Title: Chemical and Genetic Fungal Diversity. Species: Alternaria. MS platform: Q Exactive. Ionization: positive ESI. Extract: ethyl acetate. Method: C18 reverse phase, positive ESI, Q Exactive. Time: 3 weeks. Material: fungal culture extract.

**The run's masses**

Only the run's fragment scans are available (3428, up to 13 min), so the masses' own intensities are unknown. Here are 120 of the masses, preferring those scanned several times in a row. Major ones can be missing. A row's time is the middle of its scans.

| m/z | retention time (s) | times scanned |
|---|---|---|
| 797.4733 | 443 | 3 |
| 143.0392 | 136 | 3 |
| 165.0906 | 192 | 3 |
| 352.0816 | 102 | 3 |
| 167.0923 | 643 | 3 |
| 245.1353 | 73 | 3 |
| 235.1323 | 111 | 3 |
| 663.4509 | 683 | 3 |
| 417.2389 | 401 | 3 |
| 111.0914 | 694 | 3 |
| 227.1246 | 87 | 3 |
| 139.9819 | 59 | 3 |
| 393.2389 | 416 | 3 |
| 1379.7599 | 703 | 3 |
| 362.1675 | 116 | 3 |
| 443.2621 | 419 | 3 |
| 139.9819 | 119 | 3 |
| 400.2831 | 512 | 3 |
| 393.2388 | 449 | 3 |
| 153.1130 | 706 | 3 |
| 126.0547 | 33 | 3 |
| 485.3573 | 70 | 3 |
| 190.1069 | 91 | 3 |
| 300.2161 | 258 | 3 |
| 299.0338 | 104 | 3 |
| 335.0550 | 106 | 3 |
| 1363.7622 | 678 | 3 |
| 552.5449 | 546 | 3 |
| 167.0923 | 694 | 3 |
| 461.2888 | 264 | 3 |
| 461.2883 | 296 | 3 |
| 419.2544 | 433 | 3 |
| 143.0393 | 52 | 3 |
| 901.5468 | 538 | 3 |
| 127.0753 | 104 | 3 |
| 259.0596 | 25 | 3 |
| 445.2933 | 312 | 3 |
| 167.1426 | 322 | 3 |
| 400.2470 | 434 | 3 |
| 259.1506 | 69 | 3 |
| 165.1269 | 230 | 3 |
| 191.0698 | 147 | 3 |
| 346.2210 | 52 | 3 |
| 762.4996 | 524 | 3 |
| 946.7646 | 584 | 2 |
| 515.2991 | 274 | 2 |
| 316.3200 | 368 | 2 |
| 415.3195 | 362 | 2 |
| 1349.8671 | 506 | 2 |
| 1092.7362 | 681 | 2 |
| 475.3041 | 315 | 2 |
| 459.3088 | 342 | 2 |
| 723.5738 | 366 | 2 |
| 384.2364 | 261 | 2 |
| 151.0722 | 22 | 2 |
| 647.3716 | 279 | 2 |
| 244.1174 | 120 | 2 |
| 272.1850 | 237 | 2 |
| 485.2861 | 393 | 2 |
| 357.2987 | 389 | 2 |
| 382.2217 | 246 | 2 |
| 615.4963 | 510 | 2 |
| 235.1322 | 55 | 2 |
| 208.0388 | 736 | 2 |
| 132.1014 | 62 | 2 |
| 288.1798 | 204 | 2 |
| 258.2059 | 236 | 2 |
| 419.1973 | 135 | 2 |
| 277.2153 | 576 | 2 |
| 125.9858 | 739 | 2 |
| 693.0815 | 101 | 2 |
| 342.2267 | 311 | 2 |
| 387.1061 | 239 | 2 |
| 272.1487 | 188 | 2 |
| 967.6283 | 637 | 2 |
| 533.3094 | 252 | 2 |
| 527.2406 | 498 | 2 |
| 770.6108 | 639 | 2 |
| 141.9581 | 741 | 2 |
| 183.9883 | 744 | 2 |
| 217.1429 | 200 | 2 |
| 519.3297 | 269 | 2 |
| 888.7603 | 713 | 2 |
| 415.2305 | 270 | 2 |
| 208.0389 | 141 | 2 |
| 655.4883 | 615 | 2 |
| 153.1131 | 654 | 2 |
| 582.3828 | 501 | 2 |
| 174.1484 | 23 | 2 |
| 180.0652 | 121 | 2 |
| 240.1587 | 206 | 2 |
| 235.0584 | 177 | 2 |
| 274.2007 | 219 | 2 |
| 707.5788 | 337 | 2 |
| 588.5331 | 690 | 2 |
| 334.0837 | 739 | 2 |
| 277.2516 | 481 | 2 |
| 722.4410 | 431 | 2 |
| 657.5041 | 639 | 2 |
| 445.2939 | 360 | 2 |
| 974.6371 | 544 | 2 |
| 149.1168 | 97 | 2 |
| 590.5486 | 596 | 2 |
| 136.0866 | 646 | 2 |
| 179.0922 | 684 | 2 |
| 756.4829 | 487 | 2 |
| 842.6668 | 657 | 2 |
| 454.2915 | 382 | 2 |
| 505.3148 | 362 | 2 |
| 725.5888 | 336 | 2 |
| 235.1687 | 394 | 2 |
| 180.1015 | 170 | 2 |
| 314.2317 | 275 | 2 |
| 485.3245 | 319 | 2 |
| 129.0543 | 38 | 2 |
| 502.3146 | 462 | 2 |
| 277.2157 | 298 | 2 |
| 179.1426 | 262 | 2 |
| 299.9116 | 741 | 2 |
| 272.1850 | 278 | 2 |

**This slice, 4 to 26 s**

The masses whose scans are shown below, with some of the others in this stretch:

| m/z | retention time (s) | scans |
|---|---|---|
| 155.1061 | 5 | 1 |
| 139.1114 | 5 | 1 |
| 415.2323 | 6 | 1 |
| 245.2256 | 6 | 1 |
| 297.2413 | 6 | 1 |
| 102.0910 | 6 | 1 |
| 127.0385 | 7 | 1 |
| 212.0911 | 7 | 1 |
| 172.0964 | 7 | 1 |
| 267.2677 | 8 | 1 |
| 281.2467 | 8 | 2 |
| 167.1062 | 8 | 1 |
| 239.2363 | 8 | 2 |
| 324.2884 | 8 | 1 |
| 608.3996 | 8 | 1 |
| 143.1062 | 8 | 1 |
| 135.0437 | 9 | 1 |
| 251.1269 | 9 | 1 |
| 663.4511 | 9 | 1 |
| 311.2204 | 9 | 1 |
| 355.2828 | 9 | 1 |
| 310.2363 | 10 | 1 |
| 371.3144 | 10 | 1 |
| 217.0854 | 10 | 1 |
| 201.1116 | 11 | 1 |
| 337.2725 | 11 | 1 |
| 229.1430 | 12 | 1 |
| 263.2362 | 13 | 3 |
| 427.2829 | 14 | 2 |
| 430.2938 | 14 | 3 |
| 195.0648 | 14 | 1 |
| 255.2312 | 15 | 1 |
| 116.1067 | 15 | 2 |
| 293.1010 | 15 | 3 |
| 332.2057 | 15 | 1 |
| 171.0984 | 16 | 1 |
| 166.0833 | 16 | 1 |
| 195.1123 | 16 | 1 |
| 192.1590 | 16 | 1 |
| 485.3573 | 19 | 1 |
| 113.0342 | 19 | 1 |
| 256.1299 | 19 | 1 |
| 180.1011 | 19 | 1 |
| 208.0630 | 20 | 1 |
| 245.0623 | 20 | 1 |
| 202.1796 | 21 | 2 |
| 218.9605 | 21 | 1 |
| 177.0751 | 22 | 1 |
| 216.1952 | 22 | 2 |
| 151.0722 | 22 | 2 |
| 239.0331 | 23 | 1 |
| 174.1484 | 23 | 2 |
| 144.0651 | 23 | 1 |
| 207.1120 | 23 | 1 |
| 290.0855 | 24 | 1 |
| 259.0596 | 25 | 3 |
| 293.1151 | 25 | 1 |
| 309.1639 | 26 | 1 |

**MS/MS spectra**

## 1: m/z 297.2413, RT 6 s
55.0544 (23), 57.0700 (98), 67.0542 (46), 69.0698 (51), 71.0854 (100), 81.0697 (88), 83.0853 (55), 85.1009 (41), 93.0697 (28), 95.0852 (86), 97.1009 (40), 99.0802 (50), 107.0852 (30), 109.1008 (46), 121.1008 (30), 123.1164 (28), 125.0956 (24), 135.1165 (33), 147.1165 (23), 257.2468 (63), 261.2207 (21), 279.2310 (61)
Composition C18H33O3+; not identified further.
Peak formulas, by exact mass: 55.0544 = C4H7+; 57.0700 = C4H9+; 67.0542 = C5H7+; 69.0698 = C5H9+; 71.0854 = C5H11+; 81.0697 = C6H9+; 83.0853 = C6H11+; 85.1009 = C6H13+; 93.0697 = C7H9+; 95.0852 = C7H11+; 97.1009 = C7H13+; 99.0802 = C6H11O+ (loss of C12H22O2); 107.0852 = C8H11+ (loss of C10H22O3); 109.1008 = C8H13+ (loss of C10H20O3); 125.0956 = C8H13O+ (loss of C10H20O2); 135.1165 = C10H15+ (loss of C8H18O3); 147.1165 = C11H15+; 261.2207 = C18H29O+ (loss of 2 H2O); 279.2310 = C18H31O2+ (loss of H2O)

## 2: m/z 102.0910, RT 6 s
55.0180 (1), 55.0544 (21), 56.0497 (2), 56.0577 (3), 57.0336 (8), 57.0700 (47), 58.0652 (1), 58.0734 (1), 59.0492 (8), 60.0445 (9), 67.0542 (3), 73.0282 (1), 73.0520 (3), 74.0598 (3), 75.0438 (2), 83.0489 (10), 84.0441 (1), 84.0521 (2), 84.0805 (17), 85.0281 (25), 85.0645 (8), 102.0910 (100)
Composition C5H12NO+; not identified further.
Peak formulas, by exact mass: 55.0544 = C4H7+ (loss of CH5NO); 56.0497 = C3H6N+ (loss of C2H6O); 57.0336 = C3H5O+ (loss of C2H7N); 57.0700 = C4H9+ (loss of CH3NO); 59.0492 = C3H7O+ (loss of C2H5N); 60.0445 = C2H6NO+ (loss of C3H6); 67.0542 = C5H7+ (loss of H2O + NH3); 74.0598 = C3H8NO+ (loss of C2H4); 84.0805 = C5H10N+ (loss of H2O); 85.0645 = C5H9O+ (loss of NH3); 102.0910 = precursor

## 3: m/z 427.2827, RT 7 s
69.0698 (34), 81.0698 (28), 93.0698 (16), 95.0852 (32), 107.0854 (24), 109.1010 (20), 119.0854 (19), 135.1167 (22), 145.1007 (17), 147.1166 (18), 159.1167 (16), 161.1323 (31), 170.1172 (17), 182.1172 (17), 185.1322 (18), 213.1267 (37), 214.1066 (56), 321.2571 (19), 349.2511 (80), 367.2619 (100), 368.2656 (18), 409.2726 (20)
Composition C27H39O4+; not identified further.
Peak formulas, by exact mass: 69.0698 = C5H9+; 81.0698 = C6H9+; 93.0698 = C7H9+; 95.0852 = C7H11+; 107.0854 = C8H11+; 109.1010 = C8H13+; 119.0854 = C9H11+; 135.1167 = C10H15+; 145.1007 = C11H13+; 147.1166 = C11H15+; 159.1167 = C12H15+; 161.1323 = C12H17+; 185.1322 = C14H17+; 213.1267 = C15H17O+; 321.2571 = C24H33+ (loss of C3H6O4); 349.2511 = C25H33O+ (loss of C2H6O3); 367.2619 = C25H35O2+ (loss of C2H4O2); 409.2726 = C27H37O3+ (loss of H2O)

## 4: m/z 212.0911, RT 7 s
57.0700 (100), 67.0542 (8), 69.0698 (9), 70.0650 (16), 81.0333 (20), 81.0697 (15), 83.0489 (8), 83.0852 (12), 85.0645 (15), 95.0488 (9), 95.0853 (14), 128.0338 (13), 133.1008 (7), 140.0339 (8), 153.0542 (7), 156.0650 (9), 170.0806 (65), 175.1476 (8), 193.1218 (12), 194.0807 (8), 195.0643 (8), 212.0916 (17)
Composition C10H14NO4+; not identified further.
Peak formulas, by exact mass: 57.0700 = C4H9+ (loss of C6H5NO4); 67.0542 = C5H7+ (loss of C5H7NO4); 69.0698 = C5H9+ (loss of C5H5NO4); 70.0650 = C4H8N+ (loss of C6H6O4); 81.0333 = C5H5O+ (loss of C5H9NO3); 81.0697 = C6H9+ (loss of C4H5NO4); 83.0489 = C5H7O+ (loss of C5H7NO3); 83.0852 = C6H11+ (loss of C4H3NO4); 85.0645 = C5H9O+ (loss of C5H5NO3); 95.0488 = C6H7O+ (loss of C4H7NO3); 95.0853 = C7H11+ (loss of C3H3NO4); 128.0338 = C5H6NO3+ (loss of C5H8O); 140.0339 = C6H6NO3+ (loss of C4H8O); 153.0542 = C8H9O3+ (loss of C2H5NO); 156.0650 = C7H10NO3+ (loss of C3H4O); 170.0806 = C8H12NO3+ (loss of C2H2O); 194.0807 = C10H12NO3+ (loss of H2O); 195.0643 = C10H11O4+ (loss of NH3); 212.0916 = precursor

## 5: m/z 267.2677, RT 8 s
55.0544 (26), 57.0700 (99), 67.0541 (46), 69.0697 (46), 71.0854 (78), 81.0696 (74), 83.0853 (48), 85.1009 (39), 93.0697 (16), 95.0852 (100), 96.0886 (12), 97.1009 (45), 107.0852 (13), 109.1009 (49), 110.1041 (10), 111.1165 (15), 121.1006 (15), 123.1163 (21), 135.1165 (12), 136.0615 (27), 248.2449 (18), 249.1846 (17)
Composition C18H35O+; not identified further. Likely class: Fatty Acyls.
Peak formulas, by exact mass: 55.0544 = C4H7+; 57.0700 = C4H9+; 67.0541 = C5H7+; 69.0697 = C5H9+ (loss of C13H26O); 71.0854 = C5H11+ (loss of C13H24O); 81.0696 = C6H9+ (loss of C12H26O); 83.0853 = C6H11+ (loss of C12H24O); 85.1009 = C6H13+ (loss of C12H22O); 93.0697 = C7H9+; 95.0852 = C7H11+ (loss of C11H24O); 97.1009 = C7H13+ (loss of C11H22O); 107.0852 = C8H11+; 109.1009 = C8H13+ (loss of C10H22O); 111.1165 = C8H15+ (loss of C10H20O); 135.1165 = C10H15+

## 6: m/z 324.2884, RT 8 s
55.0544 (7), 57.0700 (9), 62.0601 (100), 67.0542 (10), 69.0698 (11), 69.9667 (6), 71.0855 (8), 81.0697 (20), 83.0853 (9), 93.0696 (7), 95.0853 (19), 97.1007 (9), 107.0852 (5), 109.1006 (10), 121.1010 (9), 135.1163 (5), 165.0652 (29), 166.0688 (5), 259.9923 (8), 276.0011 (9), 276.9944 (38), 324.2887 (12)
[M+H]+ of NAE 18:2, C20H37NO2 (rule-based lipid annotation).
Peak formulas, by exact mass: 55.0544 = C4H7+; 57.0700 = C4H9+; 62.0601 = C2H8NO+; 67.0542 = C5H7+; 69.0698 = C5H9+; 71.0855 = C5H11+; 81.0697 = C6H9+; 83.0853 = C6H11+; 93.0696 = C7H9+; 95.0853 = C7H11+; 97.1007 = C7H13+; 107.0852 = C8H11+; 109.1006 = C8H13+; 135.1163 = C10H15+ (loss of C10H23NO2); 324.2887 = precursor

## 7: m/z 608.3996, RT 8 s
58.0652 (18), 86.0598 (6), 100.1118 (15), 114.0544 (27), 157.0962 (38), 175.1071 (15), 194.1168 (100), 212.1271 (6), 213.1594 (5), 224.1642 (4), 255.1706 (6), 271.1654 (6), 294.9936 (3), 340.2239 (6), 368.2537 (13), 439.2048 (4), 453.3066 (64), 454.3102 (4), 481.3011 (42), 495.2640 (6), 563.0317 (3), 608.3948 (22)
Ion C31H54N5O7+, likely [M+H]+ of C31H53N5O7; structure open.
Peak formulas, by exact mass: 58.0652 = C3H8N+; 86.0598 = C4H8NO+; 100.1118 = C6H14N+; 114.0544 = C5H8NO2+; 157.0962 = C7H13N2O2+; 175.1071 = C7H15N2O3+; 194.1168 = C11H16NO2+; 212.1271 = C11H18NO3+; 213.1594 = C11H21N2O2+; 224.1642 = C13H22NO2+; 255.1706 = C13H23N2O3+; 271.1654 = C13H23N2O4+; 368.2537 = C19H34N3O4+; 453.3066 = C23H41N4O5+ (loss of C8H13NO2); 481.3011 = C24H41N4O6+ (loss of C7H13NO); 608.3948 = precursor
Ranked candidates for C31H53N5O7 [M+H]+: CCC(C)C1NC(=O)C2CCCN2C(=O)C(C(C)CC)OC(=O)CCNC(=O)C(C)N(C)C(=O)C(C(C)CC)N(C)C1=O: 0.07; CCC(C)C1N=C(O)C2CCCN2C(=O)C(CC(C)C)OC(=O)CCN=C(O)C(C)N(C)C(=O)C(C(C)CC)N(C)C1=O: 0.06; other: 0.87

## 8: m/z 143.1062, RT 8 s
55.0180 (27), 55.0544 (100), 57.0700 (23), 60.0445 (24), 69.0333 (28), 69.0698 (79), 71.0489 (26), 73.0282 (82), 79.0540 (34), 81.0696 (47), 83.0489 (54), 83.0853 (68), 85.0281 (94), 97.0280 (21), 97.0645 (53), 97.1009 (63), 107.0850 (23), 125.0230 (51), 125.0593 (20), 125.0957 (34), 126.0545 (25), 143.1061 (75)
The ion is best explained as C8H15O2+.
Peak formulas, by exact mass: 55.0180 = C3H3O+ (loss of C5H12O); 55.0544 = C4H7+ (loss of C4H8O2); 57.0700 = C4H9+ (loss of C4H6O2); 69.0333 = C4H5O+ (loss of C4H10O); 69.0698 = C5H9+ (loss of C3H6O2); 71.0489 = C4H7O+ (loss of C4H8O); 73.0282 = C3H5O2+ (loss of C5H10); 79.0540 = C6H7+; 81.0696 = C6H9+ (loss of C2H6O2); 83.0489 = C5H7O+ (loss of C3H8O); 83.0853 = C6H11+ (loss of C2H4O2); 85.0281 = C4H5O2+ (loss of C4H10); 97.0645 = C6H9O+ (loss of C2H6O); 97.1009 = C7H13+ (loss of CH2O2); 107.0850 = C8H11+ (loss of 2 H2O); 125.0957 = C8H13O+ (loss of H2O); 143.1061 = precursor

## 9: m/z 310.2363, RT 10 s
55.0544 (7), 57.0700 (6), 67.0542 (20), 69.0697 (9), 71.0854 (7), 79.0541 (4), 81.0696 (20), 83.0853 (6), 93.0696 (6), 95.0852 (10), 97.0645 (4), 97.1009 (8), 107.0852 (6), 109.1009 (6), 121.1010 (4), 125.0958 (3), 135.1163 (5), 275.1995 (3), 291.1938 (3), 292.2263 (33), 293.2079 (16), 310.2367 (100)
Composition C18H32NO3+; not identified further.
Peak formulas, by exact mass: 55.0544 = C4H7+; 57.0700 = C4H9+; 67.0542 = C5H7+; 69.0697 = C5H9+; 71.0854 = C5H11+; 79.0541 = C6H7+; 81.0696 = C6H9+; 83.0853 = C6H11+; 93.0696 = C7H9+; 95.0852 = C7H11+; 97.0645 = C6H9O+; 97.1009 = C7H13+; 107.0852 = C8H11+; 109.1009 = C8H13+; 125.0958 = C8H13O+ (loss of C10H19NO2); 135.1163 = C10H15+ (loss of C8H17NO3); 275.1995 = C18H27O2+ (loss of H2O + NH3); 292.2263 = C18H30NO2+ (loss of H2O); 310.2367 = precursor

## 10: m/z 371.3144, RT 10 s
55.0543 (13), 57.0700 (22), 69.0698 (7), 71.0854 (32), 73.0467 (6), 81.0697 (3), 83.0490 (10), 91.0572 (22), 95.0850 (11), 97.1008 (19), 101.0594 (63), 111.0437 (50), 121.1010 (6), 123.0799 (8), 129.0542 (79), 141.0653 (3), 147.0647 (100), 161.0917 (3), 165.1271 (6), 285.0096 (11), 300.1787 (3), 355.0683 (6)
[M+H]+ of C22H42O4. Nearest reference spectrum Di(2-ethylhexyl) adipate, CCCCC(CC)COC(=O)CCCCC(=O)OCC(CC)CCCC; the fit is partial, so an isomer is as likely.
Peak formulas, by exact mass: 55.0543 = C4H7+; 57.0700 = C4H9+; 71.0854 = C5H11+; 83.0490 = C5H7O+; 101.0594 = C5H9O2+; 111.0437 = C6H7O2+; 129.0542 = C6H9O3+; 147.0647 = C6H11O4+

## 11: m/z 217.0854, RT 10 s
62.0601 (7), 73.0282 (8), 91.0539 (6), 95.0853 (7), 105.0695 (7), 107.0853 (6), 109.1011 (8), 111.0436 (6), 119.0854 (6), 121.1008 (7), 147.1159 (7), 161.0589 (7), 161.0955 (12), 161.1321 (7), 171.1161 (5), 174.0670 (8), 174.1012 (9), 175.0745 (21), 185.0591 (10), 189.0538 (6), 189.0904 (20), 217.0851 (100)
Composition C13H13O3+; not identified further.
Peak formulas, by exact mass: 73.0282 = C3H5O2+ (loss of C10H8O); 91.0539 = C7H7+ (loss of C6H6O3); 105.0695 = C8H9+ (loss of C5H4O3); 111.0436 = C6H7O2+ (loss of C7H6O); 119.0854 = C9H11+ (loss of C4H2O3); 161.0589 = C10H9O2+ (loss of C3H4O); 161.0955 = C11H13O+ (loss of C2O2); 174.0670 = C11H10O2+•; 175.0745 = C11H11O2+ (loss of C2H2O); 185.0591 = C12H9O2+ (loss of CH4O); 189.0538 = C11H9O3+ (loss of C2H4); 189.0904 = C12H13O2+ (loss of CO); 217.0851 = precursor

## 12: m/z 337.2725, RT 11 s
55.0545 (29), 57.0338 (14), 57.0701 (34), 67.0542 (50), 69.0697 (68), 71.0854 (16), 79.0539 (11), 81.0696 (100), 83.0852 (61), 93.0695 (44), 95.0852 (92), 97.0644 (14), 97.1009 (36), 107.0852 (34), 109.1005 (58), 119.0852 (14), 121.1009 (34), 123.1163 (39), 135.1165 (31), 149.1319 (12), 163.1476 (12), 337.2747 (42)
Composition C21H37O3+; not identified further.
Peak formulas, by exact mass: 55.0545 = C4H7+; 57.0338 = C3H5O+; 57.0701 = C4H9+; 67.0542 = C5H7+; 69.0697 = C5H9+; 71.0854 = C5H11+; 79.0539 = C6H7+; 81.0696 = C6H9+; 83.0852 = C6H11+; 93.0695 = C7H9+; 95.0852 = C7H11+; 97.0644 = C6H9O+; 97.1009 = C7H13+; 107.0852 = C8H11+; 109.1005 = C8H13+; 119.0852 = C9H11+; 135.1165 = C10H15+; 149.1319 = C11H17+ (loss of C10H20O3); 163.1476 = C12H19+ (loss of C9H18O3); 337.2747 = precursor

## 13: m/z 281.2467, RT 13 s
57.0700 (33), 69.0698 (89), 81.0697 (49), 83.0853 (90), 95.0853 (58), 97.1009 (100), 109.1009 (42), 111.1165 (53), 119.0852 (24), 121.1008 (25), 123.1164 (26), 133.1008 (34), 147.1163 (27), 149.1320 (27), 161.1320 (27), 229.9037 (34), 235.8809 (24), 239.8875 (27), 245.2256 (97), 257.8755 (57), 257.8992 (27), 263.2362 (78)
Composition C18H33O2+; not identified further.
Peak formulas, by exact mass: 57.0700 = C4H9+; 69.0698 = C5H9+; 81.0697 = C6H9+; 83.0853 = C6H11+ (loss of C12H22O2); 95.0853 = C7H11+ (loss of C11H22O2); 97.1009 = C7H13+ (loss of C11H20O2); 109.1009 = C8H13+ (loss of C10H20O2); 111.1165 = C8H15+ (loss of C10H18O2); 119.0852 = C9H11+; 133.1008 = C10H13+; 147.1163 = C11H15+; 149.1320 = C11H17+ (loss of C7H16O2); 245.2256 = C18H29+ (loss of 2 H2O); 263.2362 = C18H31O+ (loss of H2O)

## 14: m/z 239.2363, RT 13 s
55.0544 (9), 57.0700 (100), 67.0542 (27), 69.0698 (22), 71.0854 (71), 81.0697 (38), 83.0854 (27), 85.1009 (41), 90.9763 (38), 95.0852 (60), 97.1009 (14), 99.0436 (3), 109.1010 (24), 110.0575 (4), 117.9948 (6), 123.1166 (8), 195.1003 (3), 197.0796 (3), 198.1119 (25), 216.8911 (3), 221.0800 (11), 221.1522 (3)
Composition C16H31O+; not identified further. Likely class: Fatty Acyls.
Peak formulas, by exact mass: 55.0544 = C4H7+ (loss of C12H24O); 57.0700 = C4H9+ (loss of C12H22O); 67.0542 = C5H7+ (loss of C11H24O); 69.0698 = C5H9+ (loss of C11H22O); 71.0854 = C5H11+ (loss of C11H20O); 81.0697 = C6H9+ (loss of C10H22O); 83.0854 = C6H11+ (loss of C10H20O); 85.1009 = C6H13+ (loss of C10H18O); 95.0852 = C7H11+ (loss of C9H20O); 97.1009 = C7H13+ (loss of C9H18O); 109.1010 = C8H13+ (loss of C8H18O)

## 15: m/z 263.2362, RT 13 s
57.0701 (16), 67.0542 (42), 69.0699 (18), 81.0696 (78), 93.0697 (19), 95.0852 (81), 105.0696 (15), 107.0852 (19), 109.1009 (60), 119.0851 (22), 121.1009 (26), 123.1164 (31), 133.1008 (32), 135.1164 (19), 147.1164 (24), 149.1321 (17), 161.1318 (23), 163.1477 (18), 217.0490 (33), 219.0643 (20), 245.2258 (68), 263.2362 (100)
Composition C18H31O+; not identified further. Likely class: Fatty Acyls.
Peak formulas, by exact mass: 57.0701 = C4H9+; 67.0542 = C5H7+ (loss of C13H24O); 69.0699 = C5H9+ (loss of C13H22O); 81.0696 = C6H9+ (loss of C12H22O); 93.0697 = C7H9+ (loss of C11H22O); 95.0852 = C7H11+ (loss of C11H20O); 105.0696 = C8H9+ (loss of C10H22O); 107.0852 = C8H11+ (loss of C10H20O); 109.1009 = C8H13+ (loss of C10H18O); 119.0851 = C9H11+ (loss of C9H20O); 133.1008 = C10H13+ (loss of C8H18O); 135.1164 = C10H15+ (loss of C8H16O); 147.1164 = C11H15+ (loss of C7H16O); 149.1321 = C11H17+ (loss of C7H14O); 161.1318 = C12H17+ (loss of C6H14O); 163.1477 = C12H19+ (loss of C6H12O); 245.2258 = C18H29+ (loss of H2O); 263.2362 = precursor

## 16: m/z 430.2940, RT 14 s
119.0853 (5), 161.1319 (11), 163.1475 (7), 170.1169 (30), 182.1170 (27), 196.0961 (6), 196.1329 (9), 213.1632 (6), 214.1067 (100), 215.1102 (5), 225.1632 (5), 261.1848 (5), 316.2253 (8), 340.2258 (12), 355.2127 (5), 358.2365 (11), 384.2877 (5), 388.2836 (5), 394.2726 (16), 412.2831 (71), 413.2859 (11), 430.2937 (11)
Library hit: CCC(C)c1c(O)c(C(=O)C2C3C(C)CC(C)CC3C=CC2C2(C)OC2C)c(O)n1C; C26H39NO4; [M+H]+.
Peak formulas, by exact mass: 119.0853 = C9H11+; 161.1319 = C12H17+; 163.1475 = C12H19+; 170.1169 = C9H16NO2+ (piece *c1c(O)c(C(C)CC)n(C)c1O); 182.1170 = C10H16NO2+; 196.0961 = C10H14NO3+ (piece *C(=O)c1c(O)c(C(C)CC)n(C)c1O); 196.1329 = C11H18NO2+; 213.1632 = C16H21+; 214.1067 = C10H16NO4+; 225.1632 = C17H21+; 261.1848 = C17H25O2+ (piece *C(=O)C1C2C(C)CC(C)CC2C=CC1C1(C)OC1C); 316.2253 = C20H30NO2+ (loss of C6H10O2); 340.2258 = C22H30NO2+ (loss of C4H10O2); 358.2365 = C22H32NO3+ (piece *C1C=CC2CC(C)CC(C)C2C1C(=O)c1c(O)c(C(C)CC)n(C)c1O); 384.2877 = C25H38NO2+ (loss of CH2O2); 388.2836 = C24H38NO3+ (loss of C2H2O); 394.2726 = C26H36NO2+ (loss of 2 H2O); 412.2831 = C26H38NO3+ (loss of H2O); 430.2937 = precursor

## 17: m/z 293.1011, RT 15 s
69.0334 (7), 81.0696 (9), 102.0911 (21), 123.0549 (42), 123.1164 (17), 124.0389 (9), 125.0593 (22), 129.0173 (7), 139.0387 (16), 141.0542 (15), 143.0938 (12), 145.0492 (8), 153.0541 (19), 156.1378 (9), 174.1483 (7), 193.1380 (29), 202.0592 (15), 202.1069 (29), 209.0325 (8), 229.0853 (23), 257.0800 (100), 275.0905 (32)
Ion C15H17O6+, likely [M+H]+ of C15H16O6; structure open.
Peak formulas, by exact mass: 69.0334 = C4H5O+; 81.0696 = C6H9+; 125.0593 = C7H9O2+ (loss of C8H8O4); 129.0173 = C5H5O4+ (loss of C10H12O2); 139.0387 = C7H7O3+ (loss of C8H10O3); 141.0542 = C7H9O3+ (loss of C8H8O3); 145.0492 = C6H9O4+ (loss of C9H8O2); 153.0541 = C8H9O3+ (loss of C7H8O3); 229.0853 = C14H13O3+ (loss of CH2O2 + H2O); 257.0800 = C15H13O4+ (loss of 2 H2O); 275.0905 = C15H15O5+ (loss of H2O)
Ranked candidates for C15H16O6 [M+H]+: Altenuene, COc1cc(O)c2c(c1)C1=CC(O)C(O)CC1(C)OC2=O: 0.14; other: 0.86

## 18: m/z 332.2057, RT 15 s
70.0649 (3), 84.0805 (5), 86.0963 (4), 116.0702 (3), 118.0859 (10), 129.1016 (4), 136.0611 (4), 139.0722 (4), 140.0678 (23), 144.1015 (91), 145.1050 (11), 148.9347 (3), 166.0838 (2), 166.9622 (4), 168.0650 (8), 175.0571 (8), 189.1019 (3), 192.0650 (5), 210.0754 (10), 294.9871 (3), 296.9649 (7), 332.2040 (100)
Tentative composition C16H30NO6+. This scan alone may not settle the call.
Peak formulas, by exact mass: 168.0650 = C8H10NO3+; 332.2040 = precursor

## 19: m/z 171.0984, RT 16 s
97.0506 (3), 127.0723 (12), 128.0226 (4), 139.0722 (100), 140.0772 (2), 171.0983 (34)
Likely 2-N-(methoxymethyl)-1,3,5-triazine-2,4,6-triamine, COCNc1nc(N)nc(N)n1 (C5H10N6O, [M+H]+). Likely class: Triazines.
Ranked candidates for C5H10N6O [M+H]+: 2-N-(methoxymethyl)-1,3,5-triazine-2,4,6-triamine, COCNc1nc(N)nc(N)n1: 0.72; other: 0.28

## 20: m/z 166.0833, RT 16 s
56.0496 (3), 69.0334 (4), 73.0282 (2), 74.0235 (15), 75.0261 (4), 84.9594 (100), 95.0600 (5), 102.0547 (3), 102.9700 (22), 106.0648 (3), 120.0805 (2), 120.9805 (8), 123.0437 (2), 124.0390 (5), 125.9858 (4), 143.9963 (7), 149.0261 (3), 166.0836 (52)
Tentative composition C7H13NNaO2+. This ion alone may not settle the call. Some main peaks are unassigned, so the spectrum may be mixed.

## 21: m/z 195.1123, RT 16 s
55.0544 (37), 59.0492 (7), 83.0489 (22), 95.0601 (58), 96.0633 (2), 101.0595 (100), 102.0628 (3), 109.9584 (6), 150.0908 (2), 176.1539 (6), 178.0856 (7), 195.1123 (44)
Composition C10H15N2O2+; not identified further.
Peak formulas, by exact mass: 55.0544 = C4H7+ (loss of C6H8N2O2); 59.0492 = C3H7O+ (loss of C7H8N2O); 83.0489 = C5H7O+ (loss of C5H8N2O); 95.0601 = C5H7N2+ (loss of C5H8O2); 101.0595 = C5H9O2+ (loss of C5H6N2); 178.0856 = C10H12NO2+ (loss of NH3); 195.1123 = precursor

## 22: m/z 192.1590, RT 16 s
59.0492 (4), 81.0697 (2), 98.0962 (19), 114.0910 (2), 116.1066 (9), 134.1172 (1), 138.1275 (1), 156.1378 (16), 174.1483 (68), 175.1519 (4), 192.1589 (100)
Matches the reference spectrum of Triisopropanolamine. Formula C9H21NO3, ion [M+H]+, structure CC(O)CN(CC(C)O)CC(C)O.
Peak formulas, by exact mass: 59.0492 = C3H7O+ (loss of C6H15NO2); 81.0697 = C6H9+; 98.0962 = C6H12N+; 114.0910 = C6H12NO+; 116.1066 = C6H14NO+ (loss of C3H8O2); 138.1275 = C9H16N+ (loss of 3 H2O); 156.1378 = C9H18NO+ (loss of 2 H2O); 174.1483 = C9H20NO2+ (loss of H2O); 192.1589 = precursor

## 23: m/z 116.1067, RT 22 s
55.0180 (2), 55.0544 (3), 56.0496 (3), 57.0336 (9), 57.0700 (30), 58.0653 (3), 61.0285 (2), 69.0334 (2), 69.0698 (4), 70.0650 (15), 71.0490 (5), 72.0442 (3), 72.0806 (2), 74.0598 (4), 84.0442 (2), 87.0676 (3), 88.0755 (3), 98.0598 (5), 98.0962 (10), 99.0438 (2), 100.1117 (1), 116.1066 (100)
Composition C6H14NO+; not identified further.
Peak formulas, by exact mass: 55.0180 = C3H3O+; 55.0544 = C4H7+ (loss of C2H7NO); 56.0496 = C3H6N+ (loss of C3H8O); 57.0336 = C3H5O+ (loss of C3H9N); 57.0700 = C4H9+ (loss of C2H5NO); 58.0653 = C3H8N+ (loss of C3H6O); 69.0698 = C5H9+ (loss of CH5NO); 70.0650 = C4H8N+ (loss of C2H6O); 71.0490 = C4H7O+ (loss of C2H7N); 72.0442 = C3H6NO+ (loss of C3H8); 72.0806 = C4H10N+ (loss of C2H4O); 74.0598 = C3H8NO+ (loss of C3H6); 88.0755 = C4H10NO+ (loss of C2H4); 98.0962 = C6H12N+ (loss of H2O); 116.1066 = precursor

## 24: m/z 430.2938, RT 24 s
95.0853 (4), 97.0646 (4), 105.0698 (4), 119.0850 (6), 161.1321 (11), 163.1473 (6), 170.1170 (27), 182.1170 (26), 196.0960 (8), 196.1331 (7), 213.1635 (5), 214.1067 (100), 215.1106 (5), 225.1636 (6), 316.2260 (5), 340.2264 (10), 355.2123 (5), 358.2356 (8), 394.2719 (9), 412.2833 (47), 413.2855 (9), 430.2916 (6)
C26H39NO4, [M+H]+, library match (level 2). SMILES CCC(C)c1c(O)c(C(=O)C2C3C(C)CC(C)CC3C=CC2C2(C)OC2C)c(O)n1C.
Peak formulas, by exact mass: 95.0853 = C7H11+; 97.0646 = C6H9O+; 105.0698 = C8H9+; 119.0850 = C9H11+; 161.1321 = C12H17+; 163.1473 = C12H19+; 170.1170 = C9H16NO2+ (piece *c1c(O)c(C(C)CC)n(C)c1O); 182.1170 = C10H16NO2+; 196.0960 = C10H14NO3+ (piece *C(=O)c1c(O)c(C(C)CC)n(C)c1O); 196.1331 = C11H18NO2+; 213.1635 = C16H21+; 214.1067 = C10H16NO4+; 225.1636 = C17H21+; 316.2260 = C20H30NO2+ (loss of C6H10O2); 340.2264 = C22H30NO2+ (loss of C4H10O2); 358.2356 = C22H32NO3+ (piece *C1C=CC2CC(C)CC(C)C2C1C(=O)c1c(O)c(C(C)CC)n(C)c1O); 394.2719 = C26H36NO2+ (loss of 2 H2O); 412.2833 = C26H38NO3+ (loss of H2O); 430.2916 = precursor

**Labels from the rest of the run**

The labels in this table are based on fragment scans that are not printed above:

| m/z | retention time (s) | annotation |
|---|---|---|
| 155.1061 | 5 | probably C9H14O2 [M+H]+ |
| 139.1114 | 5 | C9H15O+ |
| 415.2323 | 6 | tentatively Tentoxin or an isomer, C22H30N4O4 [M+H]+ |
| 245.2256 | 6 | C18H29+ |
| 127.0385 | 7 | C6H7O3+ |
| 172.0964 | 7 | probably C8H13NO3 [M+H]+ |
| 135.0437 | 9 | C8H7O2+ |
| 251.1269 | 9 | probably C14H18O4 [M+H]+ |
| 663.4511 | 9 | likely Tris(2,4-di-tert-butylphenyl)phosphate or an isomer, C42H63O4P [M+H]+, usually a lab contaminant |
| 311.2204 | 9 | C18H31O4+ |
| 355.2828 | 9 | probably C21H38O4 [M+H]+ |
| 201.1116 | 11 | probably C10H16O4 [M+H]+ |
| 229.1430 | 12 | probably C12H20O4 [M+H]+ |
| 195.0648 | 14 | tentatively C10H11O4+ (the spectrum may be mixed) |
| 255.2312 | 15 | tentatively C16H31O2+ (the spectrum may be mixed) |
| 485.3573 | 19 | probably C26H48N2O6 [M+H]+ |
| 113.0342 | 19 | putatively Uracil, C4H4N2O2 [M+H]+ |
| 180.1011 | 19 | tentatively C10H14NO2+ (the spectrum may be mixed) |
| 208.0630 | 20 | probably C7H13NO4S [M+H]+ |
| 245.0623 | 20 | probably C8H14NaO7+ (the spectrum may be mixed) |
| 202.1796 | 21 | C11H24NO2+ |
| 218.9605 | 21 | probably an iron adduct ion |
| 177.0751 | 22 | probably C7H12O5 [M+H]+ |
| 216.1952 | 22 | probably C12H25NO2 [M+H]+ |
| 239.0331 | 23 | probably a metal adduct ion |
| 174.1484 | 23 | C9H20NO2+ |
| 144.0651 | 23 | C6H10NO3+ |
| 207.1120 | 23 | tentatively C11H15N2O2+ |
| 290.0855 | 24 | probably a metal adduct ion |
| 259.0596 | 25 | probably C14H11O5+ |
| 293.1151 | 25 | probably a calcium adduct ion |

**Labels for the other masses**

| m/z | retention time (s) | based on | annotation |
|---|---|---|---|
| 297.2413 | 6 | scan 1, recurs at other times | C18H33O3+ (perhaps background, or a peak's tail) |
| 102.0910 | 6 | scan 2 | C5H12NO+ |
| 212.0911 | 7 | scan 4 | C10H14NO4+ |
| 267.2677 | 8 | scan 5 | C18H35O+ |
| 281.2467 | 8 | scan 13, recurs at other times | C18H33O2+ (perhaps background, or a peak's tail) |
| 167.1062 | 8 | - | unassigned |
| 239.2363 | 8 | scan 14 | C16H31O+ |
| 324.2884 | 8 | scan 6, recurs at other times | NAE 18:2, C20H37NO2 [M+H]+ (perhaps background, or a peak's tail) |
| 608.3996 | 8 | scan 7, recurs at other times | probably C31H53N5O7 [M+H]+ (perhaps background, or a peak's tail) |
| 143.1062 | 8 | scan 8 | C8H15O2+ |
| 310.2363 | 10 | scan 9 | C18H32NO3+ |
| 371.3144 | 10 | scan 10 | tentatively Di(2-ethylhexyl) adipate or an isomer, C22H42O4 [M+H]+, usually a lab contaminant |
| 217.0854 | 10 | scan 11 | C13H13O3+ |
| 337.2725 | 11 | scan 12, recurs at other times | C21H37O3+ (perhaps background, or a peak's tail) |
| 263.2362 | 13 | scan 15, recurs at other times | C18H31O+ (perhaps background, or a peak's tail) |
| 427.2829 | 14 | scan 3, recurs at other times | C27H39O4+ (perhaps background, or a peak's tail) |
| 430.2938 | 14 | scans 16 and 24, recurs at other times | putatively CCC(C)c1c(O)c(C(=O)C2C3C(C)CC(C)CC3C=CC2C2(C)OC2C)c(O)n1C, C26H39NO4 [M+H]+ (perhaps background, or a peak's tail) |
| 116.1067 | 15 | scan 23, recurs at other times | C6H14NO+ (perhaps background, or a peak's tail) |
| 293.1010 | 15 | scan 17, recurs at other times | probably C15H16O6 [M+H]+ (perhaps background, or a peak's tail) |
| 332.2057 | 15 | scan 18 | tentatively C16H30NO6+ |
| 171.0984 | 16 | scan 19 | likely 2-N-(methoxymethyl)-1,3,5-triazine-2,4,6-triamine, C5H10N6O [M+H]+ |
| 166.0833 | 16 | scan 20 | tentatively C7H13NNaO2+ (the spectrum may be mixed) |
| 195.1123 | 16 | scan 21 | C10H15N2O2+ |
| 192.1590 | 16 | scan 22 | putatively Triisopropanolamine, C9H21NO3 [M+H]+, usually a lab contaminant |
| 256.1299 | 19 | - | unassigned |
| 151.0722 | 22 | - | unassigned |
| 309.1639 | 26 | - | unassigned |